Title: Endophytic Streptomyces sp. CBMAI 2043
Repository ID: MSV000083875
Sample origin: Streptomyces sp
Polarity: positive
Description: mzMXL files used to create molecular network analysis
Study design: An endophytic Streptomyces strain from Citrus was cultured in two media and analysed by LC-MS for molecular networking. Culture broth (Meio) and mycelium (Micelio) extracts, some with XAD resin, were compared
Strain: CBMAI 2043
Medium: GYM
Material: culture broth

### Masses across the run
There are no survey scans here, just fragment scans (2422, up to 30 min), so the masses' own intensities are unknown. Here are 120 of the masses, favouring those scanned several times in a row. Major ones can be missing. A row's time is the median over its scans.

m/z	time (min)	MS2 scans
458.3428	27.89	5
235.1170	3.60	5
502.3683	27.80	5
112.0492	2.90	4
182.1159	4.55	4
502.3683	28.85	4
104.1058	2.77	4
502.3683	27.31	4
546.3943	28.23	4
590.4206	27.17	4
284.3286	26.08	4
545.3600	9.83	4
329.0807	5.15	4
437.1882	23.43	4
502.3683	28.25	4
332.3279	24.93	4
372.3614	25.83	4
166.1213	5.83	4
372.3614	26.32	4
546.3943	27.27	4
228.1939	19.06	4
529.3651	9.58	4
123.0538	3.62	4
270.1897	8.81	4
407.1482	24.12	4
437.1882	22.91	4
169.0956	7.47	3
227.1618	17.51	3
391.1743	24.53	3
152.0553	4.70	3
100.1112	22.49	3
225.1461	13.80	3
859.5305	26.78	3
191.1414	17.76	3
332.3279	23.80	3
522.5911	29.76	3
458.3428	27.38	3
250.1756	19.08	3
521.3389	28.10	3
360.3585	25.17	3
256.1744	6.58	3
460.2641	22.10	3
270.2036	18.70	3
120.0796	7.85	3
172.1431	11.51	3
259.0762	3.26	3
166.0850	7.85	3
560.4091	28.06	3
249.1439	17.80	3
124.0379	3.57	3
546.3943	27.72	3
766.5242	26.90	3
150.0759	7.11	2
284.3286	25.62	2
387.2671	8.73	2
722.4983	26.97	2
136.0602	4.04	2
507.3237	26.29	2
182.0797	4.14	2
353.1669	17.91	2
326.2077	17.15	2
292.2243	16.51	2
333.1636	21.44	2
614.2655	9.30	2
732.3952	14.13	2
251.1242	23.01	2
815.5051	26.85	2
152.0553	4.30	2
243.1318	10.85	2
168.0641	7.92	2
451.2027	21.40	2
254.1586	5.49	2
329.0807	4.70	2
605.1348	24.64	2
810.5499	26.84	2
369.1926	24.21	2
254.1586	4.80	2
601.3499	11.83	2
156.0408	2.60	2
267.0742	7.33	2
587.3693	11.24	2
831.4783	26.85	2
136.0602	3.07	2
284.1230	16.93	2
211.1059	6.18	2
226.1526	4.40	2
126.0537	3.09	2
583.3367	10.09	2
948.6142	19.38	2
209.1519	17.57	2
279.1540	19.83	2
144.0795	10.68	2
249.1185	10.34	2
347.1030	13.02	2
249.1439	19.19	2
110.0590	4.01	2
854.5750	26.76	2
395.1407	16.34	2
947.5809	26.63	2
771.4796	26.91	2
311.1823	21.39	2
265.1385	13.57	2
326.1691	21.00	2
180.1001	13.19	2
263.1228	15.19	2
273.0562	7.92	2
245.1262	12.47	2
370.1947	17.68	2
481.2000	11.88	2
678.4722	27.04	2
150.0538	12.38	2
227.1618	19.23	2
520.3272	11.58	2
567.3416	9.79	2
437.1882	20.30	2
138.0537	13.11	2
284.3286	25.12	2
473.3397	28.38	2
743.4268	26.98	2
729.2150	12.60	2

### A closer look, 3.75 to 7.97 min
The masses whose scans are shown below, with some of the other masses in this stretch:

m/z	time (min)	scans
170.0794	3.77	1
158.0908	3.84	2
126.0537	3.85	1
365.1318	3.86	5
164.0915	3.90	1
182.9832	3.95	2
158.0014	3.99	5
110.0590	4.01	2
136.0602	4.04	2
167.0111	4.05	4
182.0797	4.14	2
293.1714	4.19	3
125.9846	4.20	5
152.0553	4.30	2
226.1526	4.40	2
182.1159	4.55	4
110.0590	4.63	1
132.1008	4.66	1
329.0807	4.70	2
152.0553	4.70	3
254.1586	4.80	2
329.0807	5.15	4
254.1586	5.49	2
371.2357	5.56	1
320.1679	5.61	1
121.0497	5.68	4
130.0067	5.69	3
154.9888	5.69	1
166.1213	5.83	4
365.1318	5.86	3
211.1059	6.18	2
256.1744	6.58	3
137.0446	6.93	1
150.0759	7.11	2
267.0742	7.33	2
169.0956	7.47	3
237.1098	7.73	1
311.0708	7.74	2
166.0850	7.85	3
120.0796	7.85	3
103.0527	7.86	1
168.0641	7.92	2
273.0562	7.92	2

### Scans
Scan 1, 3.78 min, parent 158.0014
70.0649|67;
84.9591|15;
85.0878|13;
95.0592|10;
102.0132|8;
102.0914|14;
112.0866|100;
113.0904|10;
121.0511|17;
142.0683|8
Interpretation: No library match. No confident formula.

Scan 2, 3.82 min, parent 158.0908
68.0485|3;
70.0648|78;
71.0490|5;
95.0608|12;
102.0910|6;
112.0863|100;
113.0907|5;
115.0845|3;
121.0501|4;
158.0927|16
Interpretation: C6H12N3O2+; most likely C6H11N3O2 as [M+H]+. No structure assigned. (p = 0.97).
Assigned peaks:
- 70.0648 C4H8N+ (C2H4N2O2 lost)
- 71.0490 C4H7O+ (C2H5N3O lost)
- 95.0608 C5H7N2+ (CH5NO2 lost)
- 102.0910 C5H12NO+ (CN2O lost)
- 112.0863 C5H10N3+ (CH2O2 lost)
- 158.0927 precursor
Ranked candidates for C6H11N3O2 [M+H]+:
- 2-amino-5-(cyanoamino)pentanoic acid, N#CNCCCC(N)C(=O)O, p=30%
- NC1=NCCCC(C(=O)O)N1, p=23%
- 2-amino-2-(propyliminomethylimino)acetic acid, CCCN=CN=C(N)C(=O)O, p=4%
- none of these, p=43%

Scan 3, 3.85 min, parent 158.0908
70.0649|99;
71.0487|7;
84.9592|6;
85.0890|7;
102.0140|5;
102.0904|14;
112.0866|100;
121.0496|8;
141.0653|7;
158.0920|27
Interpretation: C6H12N3O2+; most likely C6H11N3O2 as [M+H]+. No structure assigned. (p = 0.95). Class: Carboxylic acids and derivatives.
Assigned peaks:
- 70.0649 C4H8N+ (C2H4N2O2 lost)
- 71.0487 C4H7O+ (C2H5N3O lost)
- 102.0904 C5H12NO+ (CN2O lost)
- 112.0866 C5H10N3+ (CH2O2 lost)
- 141.0653 C6H9N2O2+ (NH3 lost)
- 158.0920 precursor
Ranked candidates for C6H11N3O2 [M+H]+:
- 2-amino-5-(cyanoamino)pentanoic acid, N#CNCCCC(N)C(=O)O, p=30%
- NC1=NCCCC(C(=O)O)N1, p=23%
- 2-amino-2-(propyliminomethylimino)acetic acid, CCCN=CN=C(N)C(=O)O, p=4%
- none of these, p=43%

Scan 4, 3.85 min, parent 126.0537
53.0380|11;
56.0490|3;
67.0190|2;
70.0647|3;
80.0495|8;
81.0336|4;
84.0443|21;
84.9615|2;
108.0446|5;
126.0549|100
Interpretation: Ion formula C6H8NO2+; adduct and structure open. (p = 1.00).
Assigned peaks:
- 53.0380 C4H5+ (C2H3NO2 lost)
- 56.0490 C3H6N+ (C3H2O2 lost)
- 70.0647 C4H8N+ (C2O2 lost)
- 80.0495 C5H6N+ (CH2O2 lost)
- 81.0336 C5H5O+ (CH3NO lost)
- 84.0443 C4H6NO+ (C2H2O lost)
- 108.0446 C6H6NO+ (H2O lost)
- 126.0549 precursor

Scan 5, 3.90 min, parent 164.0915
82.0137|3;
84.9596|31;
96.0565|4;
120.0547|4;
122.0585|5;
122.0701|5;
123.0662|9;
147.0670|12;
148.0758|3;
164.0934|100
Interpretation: Ion formula C7H10N5+; adduct and structure open.

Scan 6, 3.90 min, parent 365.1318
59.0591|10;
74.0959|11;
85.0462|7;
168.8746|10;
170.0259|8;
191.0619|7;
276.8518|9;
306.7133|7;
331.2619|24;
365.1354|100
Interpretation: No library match. No confident formula. Fragments with one fitting formula: 74.0959 C4H12N+.

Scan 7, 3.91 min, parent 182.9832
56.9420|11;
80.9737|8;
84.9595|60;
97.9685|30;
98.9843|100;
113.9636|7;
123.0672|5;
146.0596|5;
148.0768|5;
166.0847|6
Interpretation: Reads as inorganic or metal-containing ion. (p = 0.80)

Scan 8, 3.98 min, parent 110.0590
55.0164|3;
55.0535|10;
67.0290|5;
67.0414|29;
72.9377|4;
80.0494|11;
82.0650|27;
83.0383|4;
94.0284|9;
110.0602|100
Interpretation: C6H8NO+; most likely C6H7NO as [M+H]+. No structure assigned. (p = 0.94).
Assigned peaks:
- 55.0535 C4H7+ (C2HNO lost)
- 80.0494 C5H6N+ (CH2O lost)
- 82.0650 C5H8N+ (CO lost)
- 94.0284 C5H4NO+ (CH4 lost)
- 110.0602 precursor
Ranked candidates for C6H7NO [M+H]+:
- 6-Methyl-3-hydroxypyridine, Cc1ccc(O)cn1, p=16%
- 3-Hydroxy-2-methylpyridine, Cc1ncccc1O, p=9%
- none of these, p=75%

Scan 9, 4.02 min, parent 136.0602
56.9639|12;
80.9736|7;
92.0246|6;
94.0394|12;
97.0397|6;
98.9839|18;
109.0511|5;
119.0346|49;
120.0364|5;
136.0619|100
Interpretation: Ion formula C5H6N5+; adduct and structure open. (p = 0.99).
Assigned peaks:
- 92.0246 C4H2N3+ (CH4N2 lost)
- 94.0394 C4H4N3+ (CH2N2 lost)
- 109.0511 C4H5N4+ (HCN lost)
- 119.0346 C5H3N4+ (NH3 lost)
- 136.0619 precursor

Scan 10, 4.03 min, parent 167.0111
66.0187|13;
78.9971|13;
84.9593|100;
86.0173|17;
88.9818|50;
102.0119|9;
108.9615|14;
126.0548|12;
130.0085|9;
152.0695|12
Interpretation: Reads as inorganic or metal-containing ion. (p = 0.80)

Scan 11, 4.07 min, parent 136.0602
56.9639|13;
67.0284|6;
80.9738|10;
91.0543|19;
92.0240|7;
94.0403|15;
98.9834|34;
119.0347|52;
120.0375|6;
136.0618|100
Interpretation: Ion formula C5H6N5+; adduct and structure open.

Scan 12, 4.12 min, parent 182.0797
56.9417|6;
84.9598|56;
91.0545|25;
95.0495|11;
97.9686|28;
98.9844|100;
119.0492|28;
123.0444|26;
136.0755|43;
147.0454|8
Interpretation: C9H12NO3+; most likely C9H11NO3 as [M+H]+. No structure assigned. Some main peaks are unassigned, so the spectrum may be mixed.

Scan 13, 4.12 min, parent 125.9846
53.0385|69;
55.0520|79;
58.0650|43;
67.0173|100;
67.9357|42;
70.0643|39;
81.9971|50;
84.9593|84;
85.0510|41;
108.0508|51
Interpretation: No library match. No confident formula.

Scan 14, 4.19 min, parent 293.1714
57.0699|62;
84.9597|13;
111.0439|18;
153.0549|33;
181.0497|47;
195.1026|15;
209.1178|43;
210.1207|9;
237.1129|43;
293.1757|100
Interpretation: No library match. Ranked ion formulas (unconfirmed): C17H25O4+, score 0.33. Fragments with one fitting formula: 111.0439 C6H7O2+, 57.0699 C4H9+.

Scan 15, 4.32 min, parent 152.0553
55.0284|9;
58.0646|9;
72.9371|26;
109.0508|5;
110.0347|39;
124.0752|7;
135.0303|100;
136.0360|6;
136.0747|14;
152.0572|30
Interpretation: Ion formula C5H6N5O+; adduct and structure open. This scan alone may not settle the call. (p = 0.98).
Assigned peaks:
- 55.0284 C2H3N2+ (C3H3N3O lost)
- 109.0508 C4H5N4+ (HNCO lost)
- 110.0347 C4H4N3O+ (CH2N2 lost)
- 135.0303 C5H3N4O+ (NH3 lost)
- 152.0572 precursor

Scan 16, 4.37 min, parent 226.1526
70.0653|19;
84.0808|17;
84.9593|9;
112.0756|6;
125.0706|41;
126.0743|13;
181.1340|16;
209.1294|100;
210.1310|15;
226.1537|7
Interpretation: C11H20N3O2+; most likely C11H19N3O2 as [M+H]+. No structure assigned.

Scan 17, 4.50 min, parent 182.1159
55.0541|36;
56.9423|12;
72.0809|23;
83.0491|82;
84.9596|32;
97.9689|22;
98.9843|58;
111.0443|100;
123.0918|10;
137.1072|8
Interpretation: Ion formula C10H16NO2+; adduct and structure open. (p = 1.00).
Assigned peaks:
- 55.0541 C4H7+ (C6H9NO2 lost)
- 72.0809 C4H10N+ (C6H6O2 lost)
- 83.0491 C5H7O+ (C5H9NO lost)
- 111.0443 C6H7O2+ (C4H9N lost)

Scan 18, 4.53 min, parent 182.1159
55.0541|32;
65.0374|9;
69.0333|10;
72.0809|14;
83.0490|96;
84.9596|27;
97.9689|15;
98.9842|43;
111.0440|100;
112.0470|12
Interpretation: Ion formula C10H16NO2+; adduct and structure open. (p = 1.00).
Assigned peaks:
- 55.0541 C4H7+ (C6H9NO2 lost)
- 69.0333 C4H5O+ (C6H11NO lost)
- 72.0809 C4H10N+ (C6H6O2 lost)
- 83.0490 C5H7O+ (C5H9NO lost)
- 111.0440 C6H7O2+ (C4H9N lost)

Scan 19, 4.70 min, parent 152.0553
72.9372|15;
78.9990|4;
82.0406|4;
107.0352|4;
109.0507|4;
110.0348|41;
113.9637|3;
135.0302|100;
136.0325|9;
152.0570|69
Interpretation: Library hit: guanine; C5H5N5O; [M+H]+; N=c1nc(O)c2nc[nH]c2[nH]1. Could also be Isoguanine (Nc1nc(=O)[nH]c2nc[nH]c12).
Assigned peaks:
- 107.0352 C4H3N4+ (CH3NO lost)
- 109.0507 C4H5N4+ (HNCO lost)
- 110.0348 C4H4N3O+ (CH2N2 lost)
- 135.0302 C5H3N4O+ (NH3 lost)
- 152.0570 precursor

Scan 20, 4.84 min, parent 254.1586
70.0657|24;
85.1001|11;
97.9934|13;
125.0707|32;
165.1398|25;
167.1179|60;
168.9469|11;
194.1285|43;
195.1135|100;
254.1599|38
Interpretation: C11H20N5O2+; most likely C11H19N5O2 as [M+H]+. No structure assigned. (p = 0.75). Class: Carboxylic acids and derivatives.
Assigned peaks:
- 70.0657 C4H8N+ (C7H12N4O2 lost)
- 85.1001 C6H13+ (C5H7N5O2 lost)
- 125.0707 C6H9N2O+ (C5H11N3O lost)
- 167.1179 C9H15N2O+ (C2H5N3O lost)
- 194.1285 C10H16N3O+ (CH4N2O lost)
- 195.1135 C10H15N2O2+ (CH5N3 lost)
- 254.1599 precursor
Ranked candidates for C11H19N5O2 [M+H]+:
- Verpacamide A, NC(N)=NCCCC1NC(=O)C2CCCN2C1=O, p=46%
- none of these, p=54%

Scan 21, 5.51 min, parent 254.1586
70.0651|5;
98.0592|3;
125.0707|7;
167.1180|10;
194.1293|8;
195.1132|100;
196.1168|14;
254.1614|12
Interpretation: Ion formula C11H20N5O2+; adduct and structure open. (p = 1.00).
Assigned peaks:
- 70.0651 C4H8N+ (C7H12N4O2 lost)
- 125.0707 C6H9N2O+ (C5H11N3O lost)
- 167.1180 C9H15N2O+ (C2H5N3O lost)
- 194.1293 C10H16N3O+ (CH4N2O lost)
- 195.1132 C10H15N2O2+ (CH5N3 lost)
- 254.1614 precursor

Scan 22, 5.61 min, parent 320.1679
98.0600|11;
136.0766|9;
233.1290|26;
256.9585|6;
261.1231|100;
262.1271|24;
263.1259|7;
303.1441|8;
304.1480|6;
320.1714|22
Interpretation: [M+H]+ of C15H21N5O3; a weak lead is N=C(N)NCCCC1NC(=O)C(Cc2ccc(O)cc2)NC1=O or something close to it. (p = 0.63).
Assigned peaks:
- 98.0600 C5H8NO+
- 233.1290 C13H17N2O2+ (C2H5N3O lost)
- 261.1231 C14H17N2O3+ (CH5N3 lost)
- 303.1441 C15H19N4O3+ (NH3 lost)
- 320.1714 precursor

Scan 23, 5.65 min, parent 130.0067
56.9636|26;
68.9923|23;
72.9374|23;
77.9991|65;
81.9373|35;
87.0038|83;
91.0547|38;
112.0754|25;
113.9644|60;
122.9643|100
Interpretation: Probably not a sample metabolite as such: iron adduct ion, FeC4H10O+. (p = 0.97)

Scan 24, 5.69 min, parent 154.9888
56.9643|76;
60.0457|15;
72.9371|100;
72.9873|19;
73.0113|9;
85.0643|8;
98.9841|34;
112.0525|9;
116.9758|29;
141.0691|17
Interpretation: Reads as inorganic or metal-containing ion. (p = 0.80)

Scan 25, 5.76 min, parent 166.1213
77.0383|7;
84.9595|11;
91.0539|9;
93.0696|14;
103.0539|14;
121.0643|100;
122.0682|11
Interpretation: Ion formula C10H16NO+; adduct and structure open. (p = 1.00).
Assigned peaks:
- 77.0383 C6H5+ (C4H11NO lost)
- 91.0539 C7H7+ (C3H9NO lost)
- 93.0696 C7H9+ (C3H7NO lost)
- 103.0539 C8H7+
- 121.0643 C8H9O+ (C2H7N lost)

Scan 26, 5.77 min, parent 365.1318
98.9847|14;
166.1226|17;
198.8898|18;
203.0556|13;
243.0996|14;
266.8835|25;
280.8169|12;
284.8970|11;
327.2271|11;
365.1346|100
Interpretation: Ion formula probably C20H22NaO5+. This scan alone may not settle the call.

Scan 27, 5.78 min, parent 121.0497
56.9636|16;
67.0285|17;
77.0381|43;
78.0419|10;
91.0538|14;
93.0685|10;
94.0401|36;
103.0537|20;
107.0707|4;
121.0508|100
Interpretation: C5H5N4+; most likely C5H4N4 as [M+H]+. No structure assigned.

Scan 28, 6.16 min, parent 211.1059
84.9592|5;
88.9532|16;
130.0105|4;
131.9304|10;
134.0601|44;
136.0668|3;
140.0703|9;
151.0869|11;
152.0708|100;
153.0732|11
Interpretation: Ion formula probably C10H15N2O3+. This scan alone may not settle the call. (p = 0.86).
Assigned peaks:
- 134.0601 C8H8NO+ (C2H7NO2 lost)
- 140.0703 C7H10NO2+ (C3H5NO lost)
- 151.0869 C8H11N2O+ (C2H4O2 lost)
- 152.0708 C8H10NO2+ (C2H5NO lost)

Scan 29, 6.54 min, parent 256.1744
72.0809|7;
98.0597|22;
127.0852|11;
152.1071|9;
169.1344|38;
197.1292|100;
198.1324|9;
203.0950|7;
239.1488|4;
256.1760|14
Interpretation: C11H22N5O2+; most likely C11H21N5O2 as [M+H]+. No structure assigned. (p = 0.95).
Assigned peaks:
- 72.0809 C4H10N+ (C7H12N4O2 lost)
- 98.0597 C5H8NO+ (C6H14N4O lost)
- 152.1071 C9H14NO+ (C2H8N4O lost)
- 169.1344 C9H17N2O+ (C2H5N3O lost)
- 197.1292 C10H17N2O2+ (CH5N3 lost)
- 256.1760 precursor
Ranked candidates for C11H21N5O2 [M+H]+:
- CC(C)C1NC(=O)C(CCCNC(=N)N)NC1=O (in silico), p=18%
- none of these, p=82%

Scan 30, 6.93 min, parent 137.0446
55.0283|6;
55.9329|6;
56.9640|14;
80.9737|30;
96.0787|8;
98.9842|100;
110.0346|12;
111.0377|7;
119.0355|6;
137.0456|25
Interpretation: C5H5N4O+; most likely C5H4N4O as [M+H]+. No structure assigned. Some main peaks are unassigned, so the spectrum may be mixed.

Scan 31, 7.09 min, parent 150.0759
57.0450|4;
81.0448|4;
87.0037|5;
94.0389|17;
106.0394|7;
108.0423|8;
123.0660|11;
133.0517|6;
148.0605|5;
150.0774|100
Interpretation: Tentatively CNc1ncnc2nc[nH]c12 (C6H7N5, [M+H]+). (p = 0.58).
Assigned peaks:
- 57.0450 C2H5N2+ (C4H3N3 lost)
- 81.0448 C4H5N2+ (C2H3N3 lost)
- 106.0394 C5H4N3+ (CH4N2 lost)
- 108.0423 C4H4N4+•
- 123.0660 C5H7N4+ (HCN lost)
- 133.0517 C6H5N4+ (NH3 lost)
- 150.0774 precursor
Ranked candidates for C6H7N5 [M+H]+:
- CNc1ncnc2nc[nH]c12, p=58%
- none of these, p=42%

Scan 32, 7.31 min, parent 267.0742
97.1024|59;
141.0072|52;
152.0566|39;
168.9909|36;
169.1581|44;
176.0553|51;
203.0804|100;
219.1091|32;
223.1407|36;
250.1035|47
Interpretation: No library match. No confident formula.

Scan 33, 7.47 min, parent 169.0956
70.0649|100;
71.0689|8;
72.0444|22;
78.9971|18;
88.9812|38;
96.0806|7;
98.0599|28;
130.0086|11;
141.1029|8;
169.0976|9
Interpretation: C8H13N2O2+; most likely C8H12N2O2 as [M+H]+. No structure assigned. (p = 0.91).
Assigned peaks:
- 70.0649 C4H8N+ (C4H5NO2 lost)
- 72.0444 C3H6NO+ (C5H7NO lost)
- 96.0806 C6H10N+ (C2H3NO2 lost)
- 98.0599 C5H8NO+ (C3H5NO lost)
- 141.1029 C7H13N2O+ (CO lost)
- 169.0976 precursor
Ranked candidates for C8H12N2O2 [M+H]+:
- Cyclo(-Ala-Pro), CC1N=C(O)C2CCCN2C1=O, p=43%
- none of these, p=57%

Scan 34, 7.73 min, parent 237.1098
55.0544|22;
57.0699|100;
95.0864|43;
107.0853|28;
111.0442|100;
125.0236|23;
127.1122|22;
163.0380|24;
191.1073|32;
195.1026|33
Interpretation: Ion formula C13H17O4+; adduct and structure open. (p = 0.99).
Assigned peaks:
- 55.0544 C4H7+ (C9H10O4 lost)
- 57.0699 C4H9+ (C9H8O4 lost)
- 95.0864 C7H11+ (C6H6O4 lost)
- 107.0853 C8H11+ (C5H6O4 lost)
- 111.0442 C6H7O2+ (C7H10O2 lost)
- 125.0236 C6H5O3+ (C7H12O lost)
- 163.0380 C9H7O3+ (C4H10O lost)
- 191.1073 C12H15O2+ (CH2O2 lost)
Ranked candidates for C13H16O4 [M+H]+:
- Ethyl vanillin isobutyrate, CCOc1cc(C=O)ccc1OC(=O)C(C)C, p=7%
- Butyl 2-acetoxybenzoate, CCCCOC(=O)c1ccccc1OC(C)=O, p=3%
- none of these, p=90%

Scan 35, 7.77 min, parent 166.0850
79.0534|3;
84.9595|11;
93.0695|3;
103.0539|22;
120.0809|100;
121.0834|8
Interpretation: Neutral formula C9H11NO2 ([M+H]+); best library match Phenylalanine, SMILES NC(Cc1ccccc1)C(=O)O.
Assigned peaks:
- 79.0534 C6H7+ (C3H5NO2 lost)
- 93.0695 C7H9+ (C2H3NO2 lost)
- 103.0539 C8H7+ (CH5NO2 lost)
- 120.0809 C8H10N+ (CH2O2 lost)

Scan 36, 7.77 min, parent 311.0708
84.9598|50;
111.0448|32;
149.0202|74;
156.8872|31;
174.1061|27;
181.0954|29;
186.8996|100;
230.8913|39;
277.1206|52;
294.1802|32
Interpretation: Ion formula probably C12H16NaO8+. Some main peaks are unassigned, so the spectrum may be mixed.

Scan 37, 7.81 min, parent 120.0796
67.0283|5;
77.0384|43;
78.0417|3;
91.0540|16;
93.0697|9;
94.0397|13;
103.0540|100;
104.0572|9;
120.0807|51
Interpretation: Ion formula C8H10N+; adduct and structure open. May be an in-source fragment. (p = 1.00).
Assigned peaks:
- 77.0384 C6H5+ (C2H5N lost)
- 91.0540 C7H7+ (CH3N lost)
- 93.0697 C7H9+ (HCN lost)
- 103.0540 C8H7+ (NH3 lost)
- 120.0807 precursor

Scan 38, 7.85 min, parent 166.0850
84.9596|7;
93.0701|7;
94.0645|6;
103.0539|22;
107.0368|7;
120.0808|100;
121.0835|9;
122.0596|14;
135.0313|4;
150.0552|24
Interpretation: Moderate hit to Phenylalanine, NC(Cc1ccccc1)C(=O)O; C9H11NO2 as [M+H]+. The formula is firmer than the structure.
Assigned peaks:
- 93.0701 C7H9+ (C2H3NO2 lost)
- 103.0539 C8H7+ (CH5NO2 lost)
- 120.0808 C8H10N+ (CH2O2 lost)

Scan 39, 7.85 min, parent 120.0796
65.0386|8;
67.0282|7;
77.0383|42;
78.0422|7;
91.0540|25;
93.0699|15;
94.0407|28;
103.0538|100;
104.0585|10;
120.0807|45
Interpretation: Ion formula C8H10N+; adduct and structure open. May be an in-source fragment. (p = 1.00).
Assigned peaks:
- 65.0386 C5H5+ (C3H5N lost)
- 77.0383 C6H5+ (C2H5N lost)
- 91.0540 C7H7+ (CH3N lost)
- 93.0699 C7H9+ (HCN lost)
- 103.0538 C8H7+ (NH3 lost)
- 120.0807 precursor

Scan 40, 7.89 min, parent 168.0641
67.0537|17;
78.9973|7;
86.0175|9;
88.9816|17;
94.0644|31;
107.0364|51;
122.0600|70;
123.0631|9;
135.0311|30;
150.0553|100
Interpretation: C8H10NO3+; most likely C8H9NO3 as [M+H]+. No structure assigned. (p = 0.97).
Assigned peaks:
- 67.0537 C5H7+ (C3H3NO3 lost)
- 94.0644 C6H8N+ (C2H2O3 lost)
- 107.0364 C6H5NO+•
- 122.0600 C7H8NO+ (CH2O2 lost)
- 135.0311 C7H5NO2+•
- 150.0553 C8H8NO2+ (H2O lost)
Ranked candidates for C8H9NO3 [M+H]+:
- 2-Amino-3-methoxybenzoic acid, COc1cccc(C(=O)O)c1N, p=10%
- Pyridoxal, Cc1ncc(CO)c(C=O)c1O, p=4%
- 4-amino-2-methoxybenzoic acid, COc1cc(N)ccc1C(=O)O, p=4%
- none of these, p=82%

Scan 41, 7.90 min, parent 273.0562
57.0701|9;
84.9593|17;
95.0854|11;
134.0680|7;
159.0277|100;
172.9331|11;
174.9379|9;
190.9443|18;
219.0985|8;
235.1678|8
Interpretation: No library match. No confident formula. Fragments with one fitting formula: 57.0701 C4H9+.

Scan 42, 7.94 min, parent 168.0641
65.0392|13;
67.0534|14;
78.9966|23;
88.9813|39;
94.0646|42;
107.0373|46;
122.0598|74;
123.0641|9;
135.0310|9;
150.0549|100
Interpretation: C8H10NO3+; most likely C8H9NO3 as [M+H]+. No structure assigned. (p = 0.99).
Assigned peaks:
- 65.0392 C5H5+ (C3H5NO3 lost)
- 67.0534 C5H7+ (C3H3NO3 lost)
- 94.0646 C6H8N+ (C2H2O3 lost)
- 107.0373 C6H5NO+•
- 122.0598 C7H8NO+ (CH2O2 lost)
- 150.0549 C8H8NO2+ (H2O lost)

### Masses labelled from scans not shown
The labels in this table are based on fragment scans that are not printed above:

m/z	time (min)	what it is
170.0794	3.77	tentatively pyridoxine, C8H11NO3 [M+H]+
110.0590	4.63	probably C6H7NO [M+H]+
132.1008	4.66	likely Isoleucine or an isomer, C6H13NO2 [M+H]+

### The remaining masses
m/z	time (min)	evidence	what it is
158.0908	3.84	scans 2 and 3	probably C6H11N3O2 [M+H]+
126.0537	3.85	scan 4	C6H8NO2+
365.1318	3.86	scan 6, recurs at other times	unlabelled (perhaps background, or a peak's tail)
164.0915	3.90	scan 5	probably C7H10N5+
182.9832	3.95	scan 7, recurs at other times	probably an inorganic or metal-containing ion (perhaps background, or a peak's tail)
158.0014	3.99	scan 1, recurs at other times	unlabelled (perhaps background, or a peak's tail)
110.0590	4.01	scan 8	probably C6H7NO [M+H]+
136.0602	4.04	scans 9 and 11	C5H6N5+
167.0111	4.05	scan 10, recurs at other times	probably an inorganic or metal-containing ion (perhaps background, or a peak's tail)
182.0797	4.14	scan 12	probably C9H11NO3 [M+H]+ (the spectrum may be mixed)
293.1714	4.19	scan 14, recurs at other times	unlabelled (perhaps background, or a peak's tail)
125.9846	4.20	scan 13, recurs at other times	unlabelled (perhaps background, or a peak's tail)
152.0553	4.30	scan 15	probably C5H6N5O+
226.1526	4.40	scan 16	probably C11H19N3O2 [M+H]+
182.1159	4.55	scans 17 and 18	C10H16NO2+
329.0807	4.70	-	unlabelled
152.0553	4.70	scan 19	putatively guanine or an isomer, C5H5N5O [M+H]+
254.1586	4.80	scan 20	probably C11H19N5O2 [M+H]+
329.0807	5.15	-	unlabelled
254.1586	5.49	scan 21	C11H20N5O2+
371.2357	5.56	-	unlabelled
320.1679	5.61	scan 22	tentatively N=C(N)NCCCC1NC(=O)C(Cc2ccc(O)cc2)NC1=O or an isomer, C15H21N5O3 [M+H]+
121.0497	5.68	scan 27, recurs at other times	probably C5H4N4 [M+H]+ (perhaps background, or a peak's tail)
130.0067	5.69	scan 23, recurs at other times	probably an iron adduct ion (perhaps background, or a peak's tail)
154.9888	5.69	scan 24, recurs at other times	probably an inorganic or metal-containing ion (perhaps background, or a peak's tail)
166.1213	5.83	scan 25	C10H16NO+
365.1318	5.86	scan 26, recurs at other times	tentatively C20H22NaO5+ (perhaps background, or a peak's tail)
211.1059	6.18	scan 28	tentatively C10H15N2O3+
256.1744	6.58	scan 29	probably C11H21N5O2 [M+H]+
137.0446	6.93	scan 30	probably C5H4N4O [M+H]+ (the spectrum may be mixed)
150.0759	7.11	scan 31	tentatively CNc1ncnc2nc[nH]c12, C6H7N5 [M+H]+
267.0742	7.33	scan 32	unlabelled
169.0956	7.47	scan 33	probably C8H12N2O2 [M+H]+
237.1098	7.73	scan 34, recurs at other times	C13H17O4+ (perhaps background, or a peak's tail)
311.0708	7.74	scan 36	tentatively C12H16NaO8+ (the spectrum may be mixed)
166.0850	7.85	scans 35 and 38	putatively Phenylalanine, C9H11NO2 [M+H]+
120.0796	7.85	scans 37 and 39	C8H10N+
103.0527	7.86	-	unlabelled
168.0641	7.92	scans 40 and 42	probably C8H9NO3 [M+H]+
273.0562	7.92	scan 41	unlabelled